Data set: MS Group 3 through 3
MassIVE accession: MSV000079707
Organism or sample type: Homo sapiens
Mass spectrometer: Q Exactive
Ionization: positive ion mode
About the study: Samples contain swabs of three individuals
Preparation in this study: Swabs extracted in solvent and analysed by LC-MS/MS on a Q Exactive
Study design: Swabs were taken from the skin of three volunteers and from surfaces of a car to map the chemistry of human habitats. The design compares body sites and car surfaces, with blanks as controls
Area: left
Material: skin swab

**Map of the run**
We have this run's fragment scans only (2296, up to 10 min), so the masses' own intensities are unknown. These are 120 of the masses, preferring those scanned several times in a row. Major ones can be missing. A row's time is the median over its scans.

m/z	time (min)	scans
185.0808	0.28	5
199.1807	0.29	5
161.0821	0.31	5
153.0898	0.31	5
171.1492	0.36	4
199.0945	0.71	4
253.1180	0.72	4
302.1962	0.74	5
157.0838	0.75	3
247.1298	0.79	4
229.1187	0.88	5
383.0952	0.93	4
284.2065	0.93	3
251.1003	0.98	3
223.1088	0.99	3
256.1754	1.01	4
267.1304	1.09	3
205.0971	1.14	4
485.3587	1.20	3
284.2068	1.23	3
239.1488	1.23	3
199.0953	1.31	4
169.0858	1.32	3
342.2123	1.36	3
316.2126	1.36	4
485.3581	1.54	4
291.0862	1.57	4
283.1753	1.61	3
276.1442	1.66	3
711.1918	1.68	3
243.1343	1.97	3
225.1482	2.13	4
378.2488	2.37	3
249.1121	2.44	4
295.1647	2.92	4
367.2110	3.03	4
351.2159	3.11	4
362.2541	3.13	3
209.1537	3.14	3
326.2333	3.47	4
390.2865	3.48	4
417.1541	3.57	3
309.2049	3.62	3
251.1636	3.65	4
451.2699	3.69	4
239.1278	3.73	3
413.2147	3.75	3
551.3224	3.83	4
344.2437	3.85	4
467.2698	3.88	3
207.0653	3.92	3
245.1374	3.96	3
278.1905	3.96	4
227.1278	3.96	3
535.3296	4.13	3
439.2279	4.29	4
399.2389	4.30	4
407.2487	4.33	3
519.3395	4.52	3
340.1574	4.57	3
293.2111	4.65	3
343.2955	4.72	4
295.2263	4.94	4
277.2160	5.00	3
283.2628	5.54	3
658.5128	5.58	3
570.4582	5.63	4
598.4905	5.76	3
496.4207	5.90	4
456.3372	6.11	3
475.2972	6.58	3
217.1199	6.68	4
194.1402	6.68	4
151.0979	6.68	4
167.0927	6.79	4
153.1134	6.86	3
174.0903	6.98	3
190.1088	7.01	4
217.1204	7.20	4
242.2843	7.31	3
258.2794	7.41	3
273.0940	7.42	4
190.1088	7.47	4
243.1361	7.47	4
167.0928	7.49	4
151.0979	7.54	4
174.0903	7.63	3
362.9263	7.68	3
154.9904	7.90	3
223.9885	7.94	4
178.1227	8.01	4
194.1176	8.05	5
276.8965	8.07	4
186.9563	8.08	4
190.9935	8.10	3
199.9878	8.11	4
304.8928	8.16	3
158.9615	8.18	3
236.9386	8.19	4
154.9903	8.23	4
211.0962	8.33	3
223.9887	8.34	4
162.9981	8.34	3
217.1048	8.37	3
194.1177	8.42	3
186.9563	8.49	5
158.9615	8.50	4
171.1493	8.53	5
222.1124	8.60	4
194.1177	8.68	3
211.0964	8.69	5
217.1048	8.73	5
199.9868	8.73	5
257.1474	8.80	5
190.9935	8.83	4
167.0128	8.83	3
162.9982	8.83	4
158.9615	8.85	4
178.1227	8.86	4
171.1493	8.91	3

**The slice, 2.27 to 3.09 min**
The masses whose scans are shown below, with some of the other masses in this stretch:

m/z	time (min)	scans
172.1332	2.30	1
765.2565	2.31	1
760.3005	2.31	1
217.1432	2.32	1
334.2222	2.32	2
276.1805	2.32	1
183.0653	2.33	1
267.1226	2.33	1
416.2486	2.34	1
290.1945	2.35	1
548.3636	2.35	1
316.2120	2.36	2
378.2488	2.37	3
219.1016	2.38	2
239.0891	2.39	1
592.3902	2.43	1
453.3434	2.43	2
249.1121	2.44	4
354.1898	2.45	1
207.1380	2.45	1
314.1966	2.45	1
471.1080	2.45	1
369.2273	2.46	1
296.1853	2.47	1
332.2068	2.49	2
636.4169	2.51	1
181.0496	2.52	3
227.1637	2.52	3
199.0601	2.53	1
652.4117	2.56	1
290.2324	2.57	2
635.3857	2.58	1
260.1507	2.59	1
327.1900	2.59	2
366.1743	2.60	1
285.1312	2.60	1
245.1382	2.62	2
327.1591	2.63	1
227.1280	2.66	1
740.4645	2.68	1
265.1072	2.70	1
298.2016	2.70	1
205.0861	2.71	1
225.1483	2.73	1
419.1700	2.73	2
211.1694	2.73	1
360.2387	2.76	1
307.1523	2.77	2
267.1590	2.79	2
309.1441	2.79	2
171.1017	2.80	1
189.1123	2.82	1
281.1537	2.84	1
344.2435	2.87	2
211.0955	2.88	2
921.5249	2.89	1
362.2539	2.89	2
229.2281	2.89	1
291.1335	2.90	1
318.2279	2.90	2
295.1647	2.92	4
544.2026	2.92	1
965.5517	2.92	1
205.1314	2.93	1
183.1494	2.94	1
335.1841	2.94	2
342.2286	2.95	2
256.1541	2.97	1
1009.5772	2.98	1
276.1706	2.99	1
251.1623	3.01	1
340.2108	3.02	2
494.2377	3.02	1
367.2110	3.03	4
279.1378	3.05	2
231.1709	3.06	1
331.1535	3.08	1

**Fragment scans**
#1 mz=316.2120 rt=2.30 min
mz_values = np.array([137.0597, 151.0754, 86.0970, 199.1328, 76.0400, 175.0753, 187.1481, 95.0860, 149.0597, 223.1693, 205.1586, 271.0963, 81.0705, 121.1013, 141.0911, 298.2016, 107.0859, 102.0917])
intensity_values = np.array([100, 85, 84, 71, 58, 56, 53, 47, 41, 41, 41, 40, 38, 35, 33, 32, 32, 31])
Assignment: C16H30NO5+; most likely C16H29NO5 as [M+H]+. No structure assigned. Estimated probability 0.91.
Peaks:
  m/z 298.2016 C16H28NO4+ (H2O lost)
  m/z 223.1693 C14H23O2+ (C2H7NO3 lost)
  m/z 205.1586 C14H21O+
  m/z 199.1328 C11H19O3+
  m/z 187.1481 C14H19+
  m/z 151.0754 C9H11O2+
  m/z 149.0597 C9H9O2+
  m/z 141.0911 C8H13O2+
  m/z 137.0597 C8H9O2+
  m/z 121.1013 C9H13+
  m/z 107.0859 C8H11+
  m/z 102.0917 C5H12NO+
  m/z 95.0860 C7H11+
  m/z 86.0970 C5H12N+
  m/z 81.0705 C6H9+
  m/z 76.0400 C2H6NO2+

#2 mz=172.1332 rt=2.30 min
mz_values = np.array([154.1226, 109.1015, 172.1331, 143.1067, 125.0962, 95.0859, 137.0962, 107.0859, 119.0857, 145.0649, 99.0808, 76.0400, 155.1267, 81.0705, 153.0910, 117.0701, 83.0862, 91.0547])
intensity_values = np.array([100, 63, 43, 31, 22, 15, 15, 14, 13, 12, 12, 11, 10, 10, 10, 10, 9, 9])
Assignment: Composition C9H18NO2+; not identified further. Estimated probability 1.00.
Peaks:
  m/z 172.1331 precursor
  m/z 154.1226 C9H16NO+ (H2O lost)
  m/z 143.1067 C8H15O2+ (CH3N lost)
  m/z 137.0962 C9H13O+ (H2O + NH3 lost)
  m/z 119.0857 C9H11+ (2 H2O + NH3 lost)
  m/z 109.1015 C8H13+ (CH5NO2 lost)
  m/z 107.0859 C8H11+
  m/z 99.0808 C6H11O+ (C3H7NO lost)
  m/z 95.0859 C7H11+ (C2H7NO2 lost)
  m/z 91.0547 C7H7+
  m/z 83.0862 C6H11+ (C3H7NO2 lost)
  m/z 81.0705 C6H9+ (C3H9NO2 lost)
  m/z 76.0400 C2H6NO2+ (C7H12 lost)

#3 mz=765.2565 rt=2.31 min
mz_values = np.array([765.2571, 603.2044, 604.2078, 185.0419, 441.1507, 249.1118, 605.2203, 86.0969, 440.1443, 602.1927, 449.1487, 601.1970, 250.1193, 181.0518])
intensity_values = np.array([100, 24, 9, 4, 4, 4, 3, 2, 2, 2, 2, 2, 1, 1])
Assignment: [M+Na]+ of Eleutheroside E (C34H46O18); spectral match. COc1cc(C2OCC3C(c4cc(OC)c(OC5OC(CO)C(O)C(O)C5O)c(OC)c4)OCC23)cc(OC)c1OC1OC(CO)C(O)C(O)C1O No standard was run, so an isomer is possible.
Peaks:
  m/z 765.2571 precursor
  m/z 603.2044 C28H36NaO13+
  m/z 185.0419 C6H10NaO5+

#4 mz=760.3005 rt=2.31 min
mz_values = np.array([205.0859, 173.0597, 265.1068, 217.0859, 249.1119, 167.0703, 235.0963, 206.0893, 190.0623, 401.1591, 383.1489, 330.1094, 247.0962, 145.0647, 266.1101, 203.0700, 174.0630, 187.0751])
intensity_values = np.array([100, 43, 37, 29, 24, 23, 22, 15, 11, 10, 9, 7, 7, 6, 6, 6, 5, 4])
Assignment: Elutes with scan 3, and together they fit one molecule, C34H46O18, as [M+Na]+ there and [M+NH4]+ here. Neutral formula C34H46O18 ([M+NH4]+); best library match Eleutheroside E, SMILES COc1cc(C2OCC3C(c4cc(OC)c(OC5OC(CO)C(O)C(O)C5O)c(OC)c4)OCC23)cc(OC)c1OC1OC(CO)C(O)C(O)C1O. No standard was run, so an isomer is possible.
Peaks:
  m/z 401.1591 C22H25O7+
  m/z 383.1489 C22H23O6+
  m/z 265.1068 C14H17O5+
  m/z 247.0962 C14H15O4+
  m/z 235.0963 C13H15O4+
  m/z 217.0859 C13H13O3+
  m/z 205.0859 C12H13O3+
  m/z 203.0700 C12H11O3+
  m/z 190.0623 C11H10O3+•
  m/z 187.0751 C12H11O2+
  m/z 173.0597 C11H9O2+
  m/z 167.0703 C9H11O3+
  m/z 145.0647 C10H9O+

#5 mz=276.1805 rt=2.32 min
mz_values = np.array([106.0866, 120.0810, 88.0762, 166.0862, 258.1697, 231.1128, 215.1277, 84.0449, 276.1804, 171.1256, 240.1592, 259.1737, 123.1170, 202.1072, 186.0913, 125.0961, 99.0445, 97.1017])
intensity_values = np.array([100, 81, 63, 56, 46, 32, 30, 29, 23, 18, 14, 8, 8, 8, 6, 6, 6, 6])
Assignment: C13H26NO5+; most likely C13H25NO5 as [M+H]+. No structure assigned. Estimated probability 0.96.
Peaks:
  m/z 276.1804 precursor
  m/z 258.1697 C13H24NO4+ (H2O lost)
  m/z 240.1592 C13H22NO3+ (2 H2O lost)
  m/z 215.1277 C11H19O4+ (C2H7NO lost)
  m/z 202.1072 C9H16NO4+ (C4H10O lost)
  m/z 123.1170 C9H15+
  m/z 120.0810 C8H10N+
  m/z 106.0866 C4H12NO2+
  m/z 99.0445 C5H7O2+
  m/z 97.1017 C7H13+
  m/z 88.0762 C4H10NO+
  m/z 84.0449 C4H6NO+
Ranked candidates for C13H25NO5 [M+H]+:
  6% O=C(O)CCCCCCCC(=O)N(CCO)CCO (in silico)
  5% O=C(O)CCCCCCCC(=O)OCCNCCO (in silico)
  89% none of these

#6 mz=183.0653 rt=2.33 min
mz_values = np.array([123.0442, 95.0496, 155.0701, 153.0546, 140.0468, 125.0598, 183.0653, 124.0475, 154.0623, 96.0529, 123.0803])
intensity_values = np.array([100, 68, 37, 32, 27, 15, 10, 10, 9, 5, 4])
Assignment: C9H11O4+; most likely C9H10O4 as [M+H]+. No structure assigned. Estimated probability 0.98.
Peaks:
  m/z 183.0653 precursor
  m/z 155.0701 C8H11O3+ (CO lost)
  m/z 153.0546 C8H9O3+ (CH2O lost)
  m/z 140.0468 C7H8O3+•
  m/z 125.0598 C7H9O2+ (C2H2O2 lost)
  m/z 123.0442 C7H7O2+ (C2H4O2 lost)
  m/z 95.0496 C6H7O+ (C3H4O3 lost)
Ranked candidates for C9H10O4 [M+H]+:
  29% Syringaldehyde, COc1cc(C=O)cc(OC)c1O
  3% 5-hydroxy-2,4-dimethoxybenzaldehyde, COc1cc(OC)c(C=O)cc1O
  3% 4-hydroxy-2,5-dimethoxybenzaldehyde, COc1cc(C=O)c(OC)cc1O
  65% none of these

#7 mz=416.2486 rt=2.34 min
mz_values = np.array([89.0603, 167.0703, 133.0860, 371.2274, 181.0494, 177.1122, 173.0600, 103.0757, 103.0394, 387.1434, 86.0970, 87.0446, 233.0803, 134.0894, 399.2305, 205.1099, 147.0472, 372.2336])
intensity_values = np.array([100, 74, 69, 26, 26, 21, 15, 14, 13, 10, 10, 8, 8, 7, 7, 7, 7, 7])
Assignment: C17H38NO10+; most likely C17H34O10 as [M+NH4]+. No structure assigned. Estimated probability 0.76.
Peaks:
  m/z 371.2274 C16H35O9+ (CH3NO lost)
  m/z 181.0494 C9H9O4+
  m/z 177.1122 C8H17O4+
  m/z 173.0600 C11H9O2+
  m/z 167.0703 C9H11O3+
  m/z 133.0860 C6H13O3+
  m/z 103.0757 C5H11O2+
  m/z 103.0394 C4H7O3+
  m/z 89.0603 C4H9O2+
  m/z 87.0446 C4H7O2+
Ranked candidates for C17H34O10 [M+NH4]+:
  17% O=C(O)CCOCCOCCOCCOCCOCCOCCOCCO
  8% O=COCCOCCOCCOCCOCCOCCOCCOCCO (in silico)
  75% none of these

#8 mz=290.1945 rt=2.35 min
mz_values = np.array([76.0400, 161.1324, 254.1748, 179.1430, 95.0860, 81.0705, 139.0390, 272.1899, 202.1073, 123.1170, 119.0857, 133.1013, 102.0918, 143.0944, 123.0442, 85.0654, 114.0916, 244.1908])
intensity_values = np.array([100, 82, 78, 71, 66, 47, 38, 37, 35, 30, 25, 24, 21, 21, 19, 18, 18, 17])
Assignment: C14H28NO5+; most likely C14H27NO5 as [M+H]+. No structure assigned. Estimated probability 0.98.
Peaks:
  m/z 254.1748 C14H24NO3+ (2 H2O lost)
  m/z 244.1908 C13H26NO3+ (CH2O2 lost)
  m/z 202.1073 C9H16NO4+ (C5H12O lost)
  m/z 179.1430 C12H19O+
  m/z 161.1324 C12H17+
  m/z 139.0390 C7H7O3+
  m/z 133.1013 C10H13+
  m/z 123.1170 C9H15+
  m/z 123.0442 C7H7O2+
  m/z 119.0857 C9H11+
  m/z 114.0916 C6H12NO+
  m/z 102.0918 C5H12NO+
  m/z 95.0860 C7H11+
  m/z 85.0654 C5H9O+
  m/z 81.0705 C6H9+
  m/z 76.0400 C2H6NO2+

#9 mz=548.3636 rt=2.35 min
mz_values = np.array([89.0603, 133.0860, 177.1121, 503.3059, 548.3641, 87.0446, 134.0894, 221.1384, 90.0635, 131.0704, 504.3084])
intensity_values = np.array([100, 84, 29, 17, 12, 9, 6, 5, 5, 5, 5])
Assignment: C24H54NO12+; most likely C24H50O12 as [M+NH4]+. No structure assigned. Estimated probability 0.94.
Peaks:
  m/z 548.3641 precursor
  m/z 503.3059 C22H47O12+ (C2H7N lost)
  m/z 221.1384 C10H21O5+
  m/z 177.1121 C8H17O4+
  m/z 133.0860 C6H13O3+
  m/z 131.0704 C6H11O3+
  m/z 89.0603 C4H9O2+
  m/z 87.0446 C4H7O2+
Ranked candidates for C24H50O12 [M+NH4]+:
  13% CCOCCOCCOCCOCCOCCOCCOCCOCCOCCOCCOCCO (in silico)
  87% none of these

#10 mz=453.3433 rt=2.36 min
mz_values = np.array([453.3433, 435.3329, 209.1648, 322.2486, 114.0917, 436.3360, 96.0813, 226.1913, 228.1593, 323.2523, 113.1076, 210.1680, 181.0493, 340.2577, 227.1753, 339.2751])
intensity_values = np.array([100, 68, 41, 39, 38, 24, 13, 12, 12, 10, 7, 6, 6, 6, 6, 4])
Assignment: Composition C24H45N4O4+; not identified further. Estimated probability 0.99. Likely class: Lactams.
Peaks:
  m/z 453.3433 precursor
  m/z 435.3329 C24H43N4O3+ (H2O lost)
  m/z 339.2751 C18H35N4O2+
  m/z 322.2486 C18H32N3O2+
  m/z 228.1593 C12H22NO3+
  m/z 227.1753 C12H23N2O2+
  m/z 226.1913 C12H24N3O+
  m/z 209.1648 C12H21N2O+
  m/z 181.0493 C9H9O4+
  m/z 114.0917 C6H12NO+
  m/z 113.1076 C6H13N2+
  m/z 96.0813 C6H10N+

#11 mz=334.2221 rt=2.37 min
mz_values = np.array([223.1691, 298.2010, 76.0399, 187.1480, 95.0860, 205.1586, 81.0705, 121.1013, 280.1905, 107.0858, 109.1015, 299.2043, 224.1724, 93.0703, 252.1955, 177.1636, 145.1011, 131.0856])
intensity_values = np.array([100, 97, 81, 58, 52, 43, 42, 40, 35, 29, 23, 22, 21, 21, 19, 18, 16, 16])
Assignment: C16H32NO6+; most likely C16H31NO6 as [M+H]+. No structure assigned. Estimated probability 0.99. Likely class: Carboxylic acids and derivatives.
Peaks:
  m/z 298.2010 C16H28NO4+ (2 H2O lost)
  m/z 280.1905 C16H26NO3+ (3 H2O lost)
  m/z 252.1955 C15H26NO2+
  m/z 223.1691 C14H23O2+
  m/z 205.1586 C14H21O+
  m/z 187.1480 C14H19+
  m/z 177.1636 C13H21+
  m/z 145.1011 C11H13+
  m/z 131.0856 C10H11+
  m/z 121.1013 C9H13+
  m/z 109.1015 C8H13+
  m/z 107.0858 C8H11+
  m/z 95.0860 C7H11+
  m/z 93.0703 C7H9+
  m/z 81.0705 C6H9+
  m/z 76.0399 C2H6NO2+
Ranked candidates for C16H31NO6 [M+H]+:
  13% O=C(O)CNC(=O)CCCCCCCC(O)C(O)CCCCO (in silico)
  87% none of these

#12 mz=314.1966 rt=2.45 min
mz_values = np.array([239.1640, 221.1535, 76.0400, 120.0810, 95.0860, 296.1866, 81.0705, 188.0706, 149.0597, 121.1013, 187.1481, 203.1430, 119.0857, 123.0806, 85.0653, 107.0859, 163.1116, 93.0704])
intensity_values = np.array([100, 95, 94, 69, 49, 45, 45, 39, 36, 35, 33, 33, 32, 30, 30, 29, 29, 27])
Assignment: Composition C16H28NO5+; not identified further. Estimated probability 0.97.
Peaks:
  m/z 296.1866 C16H26NO4+ (H2O lost)
  m/z 239.1640 C14H23O3+ (C2H5NO2 lost)
  m/z 221.1535 C14H21O2+ (C2H7NO3 lost)
  m/z 203.1430 C14H19O+
  m/z 187.1481 C14H19+
  m/z 163.1116 C11H15O+
  m/z 149.0597 C9H9O2+
  m/z 123.0806 C8H11O+
  m/z 121.1013 C9H13+
  m/z 120.0810 C8H10N+
  m/z 119.0857 C9H11+
  m/z 107.0859 C8H11+
  m/z 95.0860 C7H11+
  m/z 93.0704 C7H9+
  m/z 85.0653 C5H9O+
  m/z 81.0705 C6H9+
  m/z 76.0400 C2H6NO2+

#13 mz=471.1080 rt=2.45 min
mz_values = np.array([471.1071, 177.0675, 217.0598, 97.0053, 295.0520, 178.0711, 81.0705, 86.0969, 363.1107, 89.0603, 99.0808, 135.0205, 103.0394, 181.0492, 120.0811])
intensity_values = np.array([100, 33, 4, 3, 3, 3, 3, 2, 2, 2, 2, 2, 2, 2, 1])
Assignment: Tentative composition C15H31NaO9P3+. This ion alone may not settle the call. Estimated probability 0.60.
Peaks:
  m/z 471.1071 precursor
  m/z 363.1107 C13H26NaO6P2+
  m/z 217.0598 C7H15NaO4P+
  m/z 181.0492 C9H9O4+
  m/z 103.0394 C4H7O3+
  m/z 99.0808 C6H11O+
  m/z 89.0603 C4H9O2+
  m/z 81.0705 C6H9+

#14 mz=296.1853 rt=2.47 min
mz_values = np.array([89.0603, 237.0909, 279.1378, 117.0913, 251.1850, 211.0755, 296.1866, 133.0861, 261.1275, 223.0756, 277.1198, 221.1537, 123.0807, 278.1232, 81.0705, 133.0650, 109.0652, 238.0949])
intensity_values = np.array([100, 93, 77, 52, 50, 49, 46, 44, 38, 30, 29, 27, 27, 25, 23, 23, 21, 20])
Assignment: Composition C16H26NO4+; not identified further. Estimated probability 0.95.
Peaks:
  m/z 296.1866 precursor
  m/z 221.1537 C14H21O2+ (C2H5NO2 lost)
  m/z 133.0650 C9H9O+
  m/z 123.0807 C8H11O+
  m/z 117.0913 C6H13O2+
  m/z 109.0652 C7H9O+
  m/z 81.0705 C6H9+

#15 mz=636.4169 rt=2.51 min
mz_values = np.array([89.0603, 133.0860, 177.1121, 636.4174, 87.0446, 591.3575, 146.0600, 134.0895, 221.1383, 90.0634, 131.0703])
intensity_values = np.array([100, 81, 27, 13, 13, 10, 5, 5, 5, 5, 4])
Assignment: C28H62NO14+; most likely C28H58O14 as [M+NH4]+. No structure assigned. Estimated probability 0.93.
Peaks:
  m/z 636.4174 precursor
  m/z 591.3575 C26H55O14+ (C2H7N lost)
  m/z 221.1383 C10H21O5+
  m/z 177.1121 C8H17O4+
  m/z 133.0860 C6H13O3+
  m/z 131.0703 C6H11O3+
  m/z 89.0603 C4H9O2+
  m/z 87.0446 C4H7O2+
Ranked candidates for C28H58O14 [M+NH4]+:
  19% CCOCCOCCOCCOCCOCCOCCOCCOCCOCCOCCOCCOCCOCCO
  13% OCCOCCOCCOCCOCCOCCOCCCCOCCOCCOCCOCCOCCOCCO (in silico)
  68% none of these

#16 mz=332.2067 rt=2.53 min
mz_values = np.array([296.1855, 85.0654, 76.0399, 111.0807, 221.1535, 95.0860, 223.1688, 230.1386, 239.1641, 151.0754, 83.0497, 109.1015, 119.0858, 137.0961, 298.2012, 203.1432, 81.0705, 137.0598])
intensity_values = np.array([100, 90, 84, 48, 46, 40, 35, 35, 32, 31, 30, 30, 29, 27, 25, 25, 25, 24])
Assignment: C16H30NO6+; most likely C16H29NO6 as [M+H]+. No structure assigned. Estimated probability 0.91.
Peaks:
  m/z 296.1855 C16H26NO4+ (2 H2O lost)
  m/z 239.1641 C14H23O3+ (C2H7NO3 lost)
  m/z 230.1386 C11H20NO4+
  m/z 223.1688 C14H23O2+
  m/z 221.1535 C14H21O2+
  m/z 203.1432 C14H19O+
  m/z 151.0754 C9H11O2+
  m/z 137.0961 C9H13O+
  m/z 137.0598 C8H9O2+
  m/z 119.0858 C9H11+
  m/z 111.0807 C7H11O+
  m/z 109.1015 C8H13+
  m/z 95.0860 C7H11+
  m/z 85.0654 C5H9O+
  m/z 83.0497 C5H7O+
  m/z 81.0705 C6H9+
  m/z 76.0399 C2H6NO2+

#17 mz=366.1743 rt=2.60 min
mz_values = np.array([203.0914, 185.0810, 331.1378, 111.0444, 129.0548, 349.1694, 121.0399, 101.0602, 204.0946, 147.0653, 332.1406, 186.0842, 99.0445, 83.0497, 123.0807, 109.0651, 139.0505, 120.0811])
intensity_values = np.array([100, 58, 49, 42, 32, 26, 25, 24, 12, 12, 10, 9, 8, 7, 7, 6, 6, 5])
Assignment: C15H28NO9+; most likely C15H24O9 as [M+NH4]+. No structure assigned. Estimated probability 0.96.
Peaks:
  m/z 331.1378 C15H23O8+ (H2O + NH3 lost)
  m/z 203.0914 C9H15O5+
  m/z 185.0810 C9H13O4+
  m/z 147.0653 C6H11O4+
  m/z 129.0548 C6H9O3+
  m/z 123.0807 C8H11O+
  m/z 111.0444 C6H7O2+
  m/z 109.0651 C7H9O+
  m/z 101.0602 C5H9O2+
  m/z 99.0445 C5H7O2+
  m/z 83.0497 C5H7O+
Ranked candidates for C15H24O9 [M+NH4]+:
  30% O=C(O)CCCCC(=O)OCC(CO)OC(=O)CCCCC(=O)O
  10% O=C(O)CCCCC(=O)OCC(O)COC(=O)CCCCC(=O)O (in silico)
  60% none of these

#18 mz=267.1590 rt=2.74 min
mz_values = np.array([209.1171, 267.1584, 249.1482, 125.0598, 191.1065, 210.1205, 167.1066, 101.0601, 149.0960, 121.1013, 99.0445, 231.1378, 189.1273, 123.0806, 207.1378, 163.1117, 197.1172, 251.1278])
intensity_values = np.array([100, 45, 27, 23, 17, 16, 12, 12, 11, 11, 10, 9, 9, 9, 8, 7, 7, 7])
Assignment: Composition C15H23O4+; not identified further. Estimated probability 1.00.
Peaks:
  m/z 267.1584 precursor
  m/z 251.1278 C14H19O4+ (CH4 lost)
  m/z 249.1482 C15H21O3+ (H2O lost)
  m/z 231.1378 C15H19O2+ (2 H2O lost)
  m/z 209.1171 C12H17O3+ (C3H6O lost)
  m/z 207.1378 C13H19O2+ (C2H4O2 lost)
  m/z 197.1172 C11H17O3+ (C4H6O lost)
  m/z 191.1065 C12H15O2+ (C3H8O2 lost)
  m/z 189.1273 C13H17O+ (C2H6O3 lost)
  m/z 167.1066 C10H15O2+
  m/z 163.1117 C11H15O+
  m/z 149.0960 C10H13O+
  m/z 125.0598 C7H9O2+
  m/z 123.0806 C8H11O+
  m/z 121.1013 C9H13+
  m/z 101.0601 C5H9O2+
  m/z 99.0445 C5H7O2+

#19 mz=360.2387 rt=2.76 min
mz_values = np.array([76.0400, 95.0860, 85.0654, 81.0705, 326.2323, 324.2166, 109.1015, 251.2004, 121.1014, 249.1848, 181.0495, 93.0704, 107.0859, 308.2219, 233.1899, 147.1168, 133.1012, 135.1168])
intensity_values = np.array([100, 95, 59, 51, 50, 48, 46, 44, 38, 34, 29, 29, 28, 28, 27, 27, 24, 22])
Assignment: C18H34NO6+; most likely C18H33NO6 as [M+H]+. No structure assigned. Estimated probability 0.95.
Peaks:
  m/z 324.2166 C18H30NO4+ (2 H2O lost)
  m/z 251.2004 C16H27O2+
  m/z 249.1848 C16H25O2+
  m/z 233.1899 C16H25O+
  m/z 181.0495 C9H9O4+
  m/z 147.1168 C11H15+
  m/z 135.1168 C10H15+
  m/z 133.1012 C10H13+
  m/z 121.1014 C9H13+
  m/z 109.1015 C8H13+
  m/z 107.0859 C8H11+
  m/z 95.0860 C7H11+
  m/z 93.0704 C7H9+
  m/z 85.0654 C5H9O+
  m/z 81.0705 C6H9+
  m/z 76.0400 C2H6NO2+

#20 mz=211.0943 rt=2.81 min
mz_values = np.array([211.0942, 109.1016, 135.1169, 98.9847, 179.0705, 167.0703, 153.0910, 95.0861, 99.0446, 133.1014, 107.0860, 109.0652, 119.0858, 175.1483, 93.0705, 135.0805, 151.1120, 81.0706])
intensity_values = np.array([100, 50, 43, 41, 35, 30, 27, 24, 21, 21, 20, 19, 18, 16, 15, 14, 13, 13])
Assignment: C9H16NaO4+; most likely C9H16O4 as [M+Na]+. No structure assigned. This ion alone may not settle the call. Estimated probability 0.91.
Peaks:
  m/z 211.0942 precursor
  m/z 153.0910 C9H13O2+
  m/z 135.0805 C9H11O+
  m/z 119.0858 C9H11+
  m/z 109.1016 C8H13+
  m/z 109.0652 C7H9O+
  m/z 107.0860 C8H11+
  m/z 99.0446 C5H7O2+
  m/z 95.0861 C7H11+
  m/z 93.0705 C7H9+
  m/z 81.0706 C6H9+

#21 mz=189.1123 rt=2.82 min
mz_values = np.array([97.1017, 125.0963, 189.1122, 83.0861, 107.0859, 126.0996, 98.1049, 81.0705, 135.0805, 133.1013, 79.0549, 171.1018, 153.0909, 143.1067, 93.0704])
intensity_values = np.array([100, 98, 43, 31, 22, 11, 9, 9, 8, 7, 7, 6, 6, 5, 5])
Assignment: [M+H]+, C9H16O4, O=C(O)CCCCCCCC(=O)O, Azelaic acid [level 2].
Peaks:
  m/z 189.1122 precursor
  m/z 171.1018 C9H15O3+ (H2O lost)
  m/z 153.0909 C9H13O2+ (2 H2O lost)
  m/z 143.1067 C8H15O2+ (CH2O2 lost)
  m/z 135.0805 C9H11O+ (3 H2O lost)
  m/z 107.0859 C8H11+
  m/z 97.1017 C7H13+ (C2H4O4 lost)
  m/z 93.0704 C7H9+
  m/z 83.0861 C6H11+
  m/z 81.0705 C6H9+
  m/z 79.0549 C6H7+

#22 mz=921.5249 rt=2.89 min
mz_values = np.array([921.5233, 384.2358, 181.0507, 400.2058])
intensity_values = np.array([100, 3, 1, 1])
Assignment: C40H82NaO21+; most likely C40H82O21 as [M+Na]+. No structure assigned. This ion alone may not settle the call. Estimated probability 0.71.
Peaks:
  m/z 921.5233 precursor
  m/z 181.0507 C9H9O4+

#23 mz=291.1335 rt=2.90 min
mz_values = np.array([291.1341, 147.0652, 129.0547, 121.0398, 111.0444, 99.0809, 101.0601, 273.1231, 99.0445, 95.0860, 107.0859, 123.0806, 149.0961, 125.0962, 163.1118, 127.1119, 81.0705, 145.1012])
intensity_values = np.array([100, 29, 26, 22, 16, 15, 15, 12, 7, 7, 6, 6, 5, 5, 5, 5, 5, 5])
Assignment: Composition C15H19N2O4+; not identified further. Estimated probability 0.93.
Peaks:
  m/z 291.1341 precursor
  m/z 273.1231 C15H17N2O3+ (H2O lost)
  m/z 163.1118 C11H15O+
  m/z 149.0961 C10H13O+
  m/z 147.0652 C6H11O4+
  m/z 145.1012 C11H13+
  m/z 129.0547 C6H9O3+
  m/z 127.1119 C8H15O+
  m/z 123.0806 C8H11O+
  m/z 121.0398 C6H5N2O+
  m/z 111.0444 C6H7O2+
  m/z 107.0859 C8H11+
  m/z 101.0601 C5H9O2+
  m/z 99.0809 C6H11O+
  m/z 99.0445 C5H7O2+
  m/z 95.0860 C7H11+
  m/z 81.0705 C6H9+

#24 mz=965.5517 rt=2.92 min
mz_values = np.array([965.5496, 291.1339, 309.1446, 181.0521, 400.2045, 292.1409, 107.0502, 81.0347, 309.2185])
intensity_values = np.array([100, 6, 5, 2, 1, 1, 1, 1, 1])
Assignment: Composition C42H86NaO22+; not identified further. This ion alone may not settle the call.

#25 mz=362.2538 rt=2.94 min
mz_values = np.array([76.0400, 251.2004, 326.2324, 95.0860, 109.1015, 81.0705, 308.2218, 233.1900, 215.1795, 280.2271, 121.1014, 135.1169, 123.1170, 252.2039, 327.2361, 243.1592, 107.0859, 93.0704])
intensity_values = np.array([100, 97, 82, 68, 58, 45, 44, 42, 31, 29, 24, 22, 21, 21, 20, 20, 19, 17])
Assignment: C18H36NO6+; most likely C18H35NO6 as [M+H]+. No structure assigned. Estimated probability 0.98. Likely class: Carboxylic acids and derivatives.
Peaks:
  m/z 326.2324 C18H32NO4+ (2 H2O lost)
  m/z 308.2218 C18H30NO3+ (3 H2O lost)
  m/z 280.2271 C17H30NO2+
  m/z 251.2004 C16H27O2+
  m/z 243.1592 C13H23O4+
  m/z 233.1900 C16H25O+
  m/z 215.1795 C16H23+
  m/z 135.1169 C10H15+
  m/z 123.1170 C9H15+
  m/z 121.1014 C9H13+
  m/z 109.1015 C8H13+
  m/z 107.0859 C8H11+
  m/z 95.0860 C7H11+
  m/z 93.0704 C7H9+
  m/z 81.0705 C6H9+
  m/z 76.0400 C2H6NO2+
Ranked candidates for C18H35NO6 [M+H]+:
  16% O=C(O)CNC(=O)CCCCCCCC(O)C(O)CCCCCCO (in silico)
  84% none of these

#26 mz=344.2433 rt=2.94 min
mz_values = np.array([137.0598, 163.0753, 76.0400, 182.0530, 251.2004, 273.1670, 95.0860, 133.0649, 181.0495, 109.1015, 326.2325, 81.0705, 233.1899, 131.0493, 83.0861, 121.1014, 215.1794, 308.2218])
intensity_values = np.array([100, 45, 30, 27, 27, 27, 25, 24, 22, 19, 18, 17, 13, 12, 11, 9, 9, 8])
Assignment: C18H34NO5+; most likely C18H33NO5 as [M+H]+. No structure assigned. Estimated probability 0.94. Likely class: Carboxylic acids and derivatives.
Peaks:
  m/z 326.2325 C18H32NO4+ (H2O lost)
  m/z 308.2218 C18H30NO3+ (2 H2O lost)
  m/z 251.2004 C16H27O2+ (C2H7NO3 lost)
  m/z 233.1899 C16H25O+
  m/z 215.1794 C16H23+
  m/z 181.0495 C9H9O4+
  m/z 163.0753 C10H11O2+
  m/z 137.0598 C8H9O2+
  m/z 133.0649 C9H9O+
  m/z 131.0493 C9H7O+
  m/z 121.1014 C9H13+
  m/z 109.1015 C8H13+
  m/z 95.0860 C7H11+
  m/z 83.0861 C6H11+
  m/z 81.0705 C6H9+
  m/z 76.0400 C2H6NO2+
Ranked candidates for C18H33NO5 [M+H]+:
  13% O=C(O)CNC(=O)CCCCCCCCC(=O)CCCCCCO (in silico)
  87% none of these

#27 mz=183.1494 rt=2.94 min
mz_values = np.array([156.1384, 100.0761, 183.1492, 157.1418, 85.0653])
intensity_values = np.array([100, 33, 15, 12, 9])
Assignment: C10H19N2O+; most likely C10H18N2O as [M+H]+. No structure assigned. Estimated probability 0.99.
Peaks:
  m/z 183.1492 precursor
  m/z 156.1384 C9H18NO+ (HCN lost)
  m/z 100.0761 C5H10NO+ (C5H9N lost)
  m/z 85.0653 C5H9O+ (C5H10N2 lost)

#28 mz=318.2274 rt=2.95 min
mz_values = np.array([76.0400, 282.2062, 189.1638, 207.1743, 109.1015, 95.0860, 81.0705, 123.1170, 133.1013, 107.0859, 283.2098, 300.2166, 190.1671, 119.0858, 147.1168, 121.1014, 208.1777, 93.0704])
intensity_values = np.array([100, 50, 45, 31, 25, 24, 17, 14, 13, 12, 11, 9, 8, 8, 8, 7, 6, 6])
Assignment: C16H32NO5+; most likely C16H31NO5 as [M+H]+. No structure assigned. Estimated probability 0.98.
Peaks:
  m/z 300.2166 C16H30NO4+ (H2O lost)
  m/z 282.2062 C16H28NO3+ (2 H2O lost)
  m/z 207.1743 C14H23O+
  m/z 189.1638 C14H21+
  m/z 147.1168 C11H15+
  m/z 133.1013 C10H13+
  m/z 123.1170 C9H15+
  m/z 121.1014 C9H13+
  m/z 119.0858 C9H11+
  m/z 109.1015 C8H13+
  m/z 107.0859 C8H11+
  m/z 95.0860 C7H11+
  m/z 93.0704 C7H9+
  m/z 81.0705 C6H9+
  m/z 76.0400 C2H6NO2+

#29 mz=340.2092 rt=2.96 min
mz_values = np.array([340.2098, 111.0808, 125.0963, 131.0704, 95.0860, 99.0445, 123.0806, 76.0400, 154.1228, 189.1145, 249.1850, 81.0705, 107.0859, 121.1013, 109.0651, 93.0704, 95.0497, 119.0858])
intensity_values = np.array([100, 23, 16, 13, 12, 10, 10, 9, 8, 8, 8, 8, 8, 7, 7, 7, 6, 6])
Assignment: C16H31NNaO5+; most likely C16H31NO5 as [M+Na]+. No structure assigned. This ion alone may not settle the call. Estimated probability 0.91.
Peaks:
  m/z 340.2098 precursor
  m/z 249.1850 C16H25O2+
  m/z 154.1228 C9H16NO+
  m/z 131.0704 C6H11O3+
  m/z 123.0806 C8H11O+
  m/z 121.1013 C9H13+
  m/z 119.0858 C9H11+
  m/z 111.0808 C7H11O+
  m/z 109.0651 C7H9O+
  m/z 107.0859 C8H11+
  m/z 99.0445 C5H7O2+
  m/z 95.0860 C7H11+
  m/z 95.0497 C6H7O+
  m/z 93.0704 C7H9+
  m/z 81.0705 C6H9+
  m/z 76.0400 C2H6NO2+

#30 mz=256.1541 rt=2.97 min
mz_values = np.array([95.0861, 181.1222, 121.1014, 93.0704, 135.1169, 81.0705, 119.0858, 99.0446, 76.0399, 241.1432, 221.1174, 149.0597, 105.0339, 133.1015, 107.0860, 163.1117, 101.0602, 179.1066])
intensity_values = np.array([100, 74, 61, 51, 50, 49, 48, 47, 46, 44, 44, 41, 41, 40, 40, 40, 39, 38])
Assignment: Tentative composition C13H22NO4+. Estimated probability 0.80.
Peaks:
  m/z 221.1174 C13H17O3+ (H2O + NH3 lost)
  m/z 181.1222 C11H17O2+ (C2H5NO2 lost)
  m/z 179.1066 C11H15O2+ (C2H7NO2 lost)
  m/z 163.1117 C11H15O+ (C2H7NO3 lost)
  m/z 135.1169 C10H15+
  m/z 133.1015 C10H13+
  m/z 121.1014 C9H13+
  m/z 119.0858 C9H11+
  m/z 107.0860 C8H11+
  m/z 105.0339 C7H5O+
  m/z 101.0602 C5H9O2+
  m/z 99.0446 C5H7O2+
  m/z 95.0861 C7H11+
  m/z 93.0704 C7H9+
  m/z 81.0705 C6H9+
  m/z 76.0399 C2H6NO2+

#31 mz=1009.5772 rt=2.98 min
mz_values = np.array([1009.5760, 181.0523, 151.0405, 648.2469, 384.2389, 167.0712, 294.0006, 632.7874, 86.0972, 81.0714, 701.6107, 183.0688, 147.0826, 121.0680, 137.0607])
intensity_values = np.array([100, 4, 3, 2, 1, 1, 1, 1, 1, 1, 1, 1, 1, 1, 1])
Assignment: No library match. No formula scored well. Fragments with one fitting formula: 167.0712 C9H11O3+, 137.0607 C8H9O2+, 86.0972 C5H12N+.

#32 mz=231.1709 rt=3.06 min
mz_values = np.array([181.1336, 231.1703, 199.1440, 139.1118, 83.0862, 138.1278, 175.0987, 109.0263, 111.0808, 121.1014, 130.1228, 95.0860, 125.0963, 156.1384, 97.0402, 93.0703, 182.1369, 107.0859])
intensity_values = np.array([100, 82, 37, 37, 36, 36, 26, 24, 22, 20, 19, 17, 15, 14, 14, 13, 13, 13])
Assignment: Tentative composition C11H23N2O3+. This spectrum alone may not be enough to confirm it. Estimated probability 0.52.
Peaks:
  m/z 231.1703 precursor
  m/z 199.1440 C10H19N2O2+ (CH4O lost)
  m/z 181.1336 C10H17N2O+
  m/z 156.1384 C9H18NO+ (C2H5NO2 lost)
  m/z 139.1118 C9H15O+ (C2H8N2O2 lost)
  m/z 138.1278 C9H16N+ (C2H7NO3 lost)
  m/z 130.1228 C7H16NO+
  m/z 121.1014 C9H13+
  m/z 111.0808 C7H11O+
  m/z 107.0859 C8H11+
  m/z 97.0402 C4H5N2O+
  m/z 95.0860 C7H11+
  m/z 93.0703 C7H9+
  m/z 83.0862 C6H11+

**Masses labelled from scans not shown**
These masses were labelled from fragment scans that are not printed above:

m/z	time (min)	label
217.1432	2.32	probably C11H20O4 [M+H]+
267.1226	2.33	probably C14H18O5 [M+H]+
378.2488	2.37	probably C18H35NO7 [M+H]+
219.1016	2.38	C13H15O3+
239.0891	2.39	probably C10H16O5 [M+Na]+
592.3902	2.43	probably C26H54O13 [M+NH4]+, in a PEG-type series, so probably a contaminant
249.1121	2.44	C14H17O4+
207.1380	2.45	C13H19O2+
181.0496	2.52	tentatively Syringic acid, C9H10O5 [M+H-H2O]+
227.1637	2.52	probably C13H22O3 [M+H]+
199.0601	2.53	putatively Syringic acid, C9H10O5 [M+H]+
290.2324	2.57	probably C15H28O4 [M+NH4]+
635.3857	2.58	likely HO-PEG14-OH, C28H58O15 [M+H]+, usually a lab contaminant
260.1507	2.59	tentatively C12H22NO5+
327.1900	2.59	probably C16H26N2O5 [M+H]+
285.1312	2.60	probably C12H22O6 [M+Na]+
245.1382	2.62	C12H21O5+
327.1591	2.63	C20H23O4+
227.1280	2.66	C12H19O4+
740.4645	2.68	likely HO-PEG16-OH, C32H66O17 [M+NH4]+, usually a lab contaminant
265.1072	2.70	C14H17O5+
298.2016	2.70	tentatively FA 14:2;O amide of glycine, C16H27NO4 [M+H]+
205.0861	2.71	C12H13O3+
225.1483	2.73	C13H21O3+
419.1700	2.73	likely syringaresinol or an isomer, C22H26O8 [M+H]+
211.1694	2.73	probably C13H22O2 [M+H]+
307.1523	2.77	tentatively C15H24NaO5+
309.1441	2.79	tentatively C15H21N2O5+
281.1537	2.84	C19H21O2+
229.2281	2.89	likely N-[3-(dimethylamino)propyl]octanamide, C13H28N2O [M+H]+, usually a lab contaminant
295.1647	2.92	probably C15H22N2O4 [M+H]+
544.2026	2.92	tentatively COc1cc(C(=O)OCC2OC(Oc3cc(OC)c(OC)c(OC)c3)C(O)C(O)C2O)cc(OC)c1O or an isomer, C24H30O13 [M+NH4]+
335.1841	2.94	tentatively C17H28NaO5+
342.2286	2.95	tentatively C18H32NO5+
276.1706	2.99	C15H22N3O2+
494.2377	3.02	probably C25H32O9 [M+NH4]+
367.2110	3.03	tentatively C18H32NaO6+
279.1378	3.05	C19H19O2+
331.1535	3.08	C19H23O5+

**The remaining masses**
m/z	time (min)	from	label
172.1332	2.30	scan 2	C9H18NO2+
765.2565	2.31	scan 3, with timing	probably [M+Na]+ of the molecule that gives 760.3005 (putatively Eleutheroside E or an isomer)
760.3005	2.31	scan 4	putatively Eleutheroside E or an isomer, C34H46O18 [M+NH4]+
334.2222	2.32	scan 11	probably C16H31NO6 [M+H]+
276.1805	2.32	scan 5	probably C13H25NO5 [M+H]+
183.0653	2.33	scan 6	probably C9H10O4 [M+H]+
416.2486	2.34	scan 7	probably C17H34O10 [M+NH4]+
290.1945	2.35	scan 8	probably C14H27NO5 [M+H]+
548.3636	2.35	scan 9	probably C24H50O12 [M+NH4]+, in a PEG-type series, so probably a contaminant
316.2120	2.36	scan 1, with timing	probably [M+H-H2O]+ of the molecule that gives 334.2222 (C16H31NO6)
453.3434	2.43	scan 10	C24H45N4O4+
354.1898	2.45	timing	probably [M+Na]+ of the molecule that gives 332.2068 (C16H29NO6)
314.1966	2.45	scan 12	C16H28NO5+
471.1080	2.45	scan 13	tentatively C15H31NaO9P3+
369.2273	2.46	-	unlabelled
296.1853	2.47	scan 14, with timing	probably [M+H-2H2O]+ of the molecule that gives 332.2068 (C16H29NO6)
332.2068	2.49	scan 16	probably C16H29NO6 [M+H]+
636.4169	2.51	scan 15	probably C28H58O14 [M+NH4]+, in a PEG-type series, so probably a contaminant
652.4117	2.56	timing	probably [M+NH4]+ of the molecule that gives 635.3857 (likely HO-PEG14-OH), usually a lab contaminant
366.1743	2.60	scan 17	probably C15H24O9 [M+NH4]+
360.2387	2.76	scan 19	probably C18H33NO6 [M+H]+
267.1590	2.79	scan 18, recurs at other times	C15H23O4+ (perhaps background, or a peak's tail)
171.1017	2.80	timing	probably [M+H-H2O]+ of the molecule that gives 189.1123 (putatively Azelaic acid)
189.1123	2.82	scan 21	putatively Azelaic acid, C9H16O4 [M+H]+
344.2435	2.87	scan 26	probably C18H33NO5 [M+H]+
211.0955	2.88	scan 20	probably C9H16O4 [M+Na]+
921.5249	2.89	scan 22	probably C40H82O21 [M+Na]+
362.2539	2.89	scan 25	probably C18H35NO6 [M+H]+
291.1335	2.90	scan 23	C15H19N2O4+
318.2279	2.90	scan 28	probably C16H31NO5 [M+H]+
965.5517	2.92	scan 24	probably C42H86NaO22+
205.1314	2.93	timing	probably [M+Na]+ of the molecule that gives 183.1494 (C10H18N2O)
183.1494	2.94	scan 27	probably C10H18N2O [M+H]+
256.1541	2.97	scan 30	tentatively C13H22NO4+
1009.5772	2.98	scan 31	unlabelled
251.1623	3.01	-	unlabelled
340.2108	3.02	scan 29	probably C16H31NO5 [M+Na]+
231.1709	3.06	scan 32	tentatively C11H23N2O3+

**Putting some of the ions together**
- At 2.31 min, 2 masses probably come from one molecule, putatively Eleutheroside E or an isomer (C34H46O18): 760.3005 [M+NH4]+ and 765.2565 [M+Na]+.
- At 2.32 min, 2 masses probably come from one molecule, C16H31NO6: 334.2222 [M+H]+ and 316.2120 [M+H-H2O]+.
- At 2.49 min, 3 masses probably come from one molecule, C16H29NO6: 332.2068 [M+H]+, 354.1898 [M+Na]+ and 296.1853 [M+H-2H2O]+.
- At 2.58 min, 2 masses probably come from one molecule, likely HO-PEG14-OH (C28H58O15), usually a lab contaminant: 635.3857 [M+H]+ and 652.4117 [M+NH4]+.
- At 2.82 min, 2 masses probably come from one molecule, putatively Azelaic acid (C9H16O4): 189.1123 [M+H]+ and 171.1017 [M+H-H2O]+.
- At 2.94 min, 2 masses probably come from one molecule, C10H18N2O: 183.1494 [M+H]+ and 205.1314 [M+Na]+.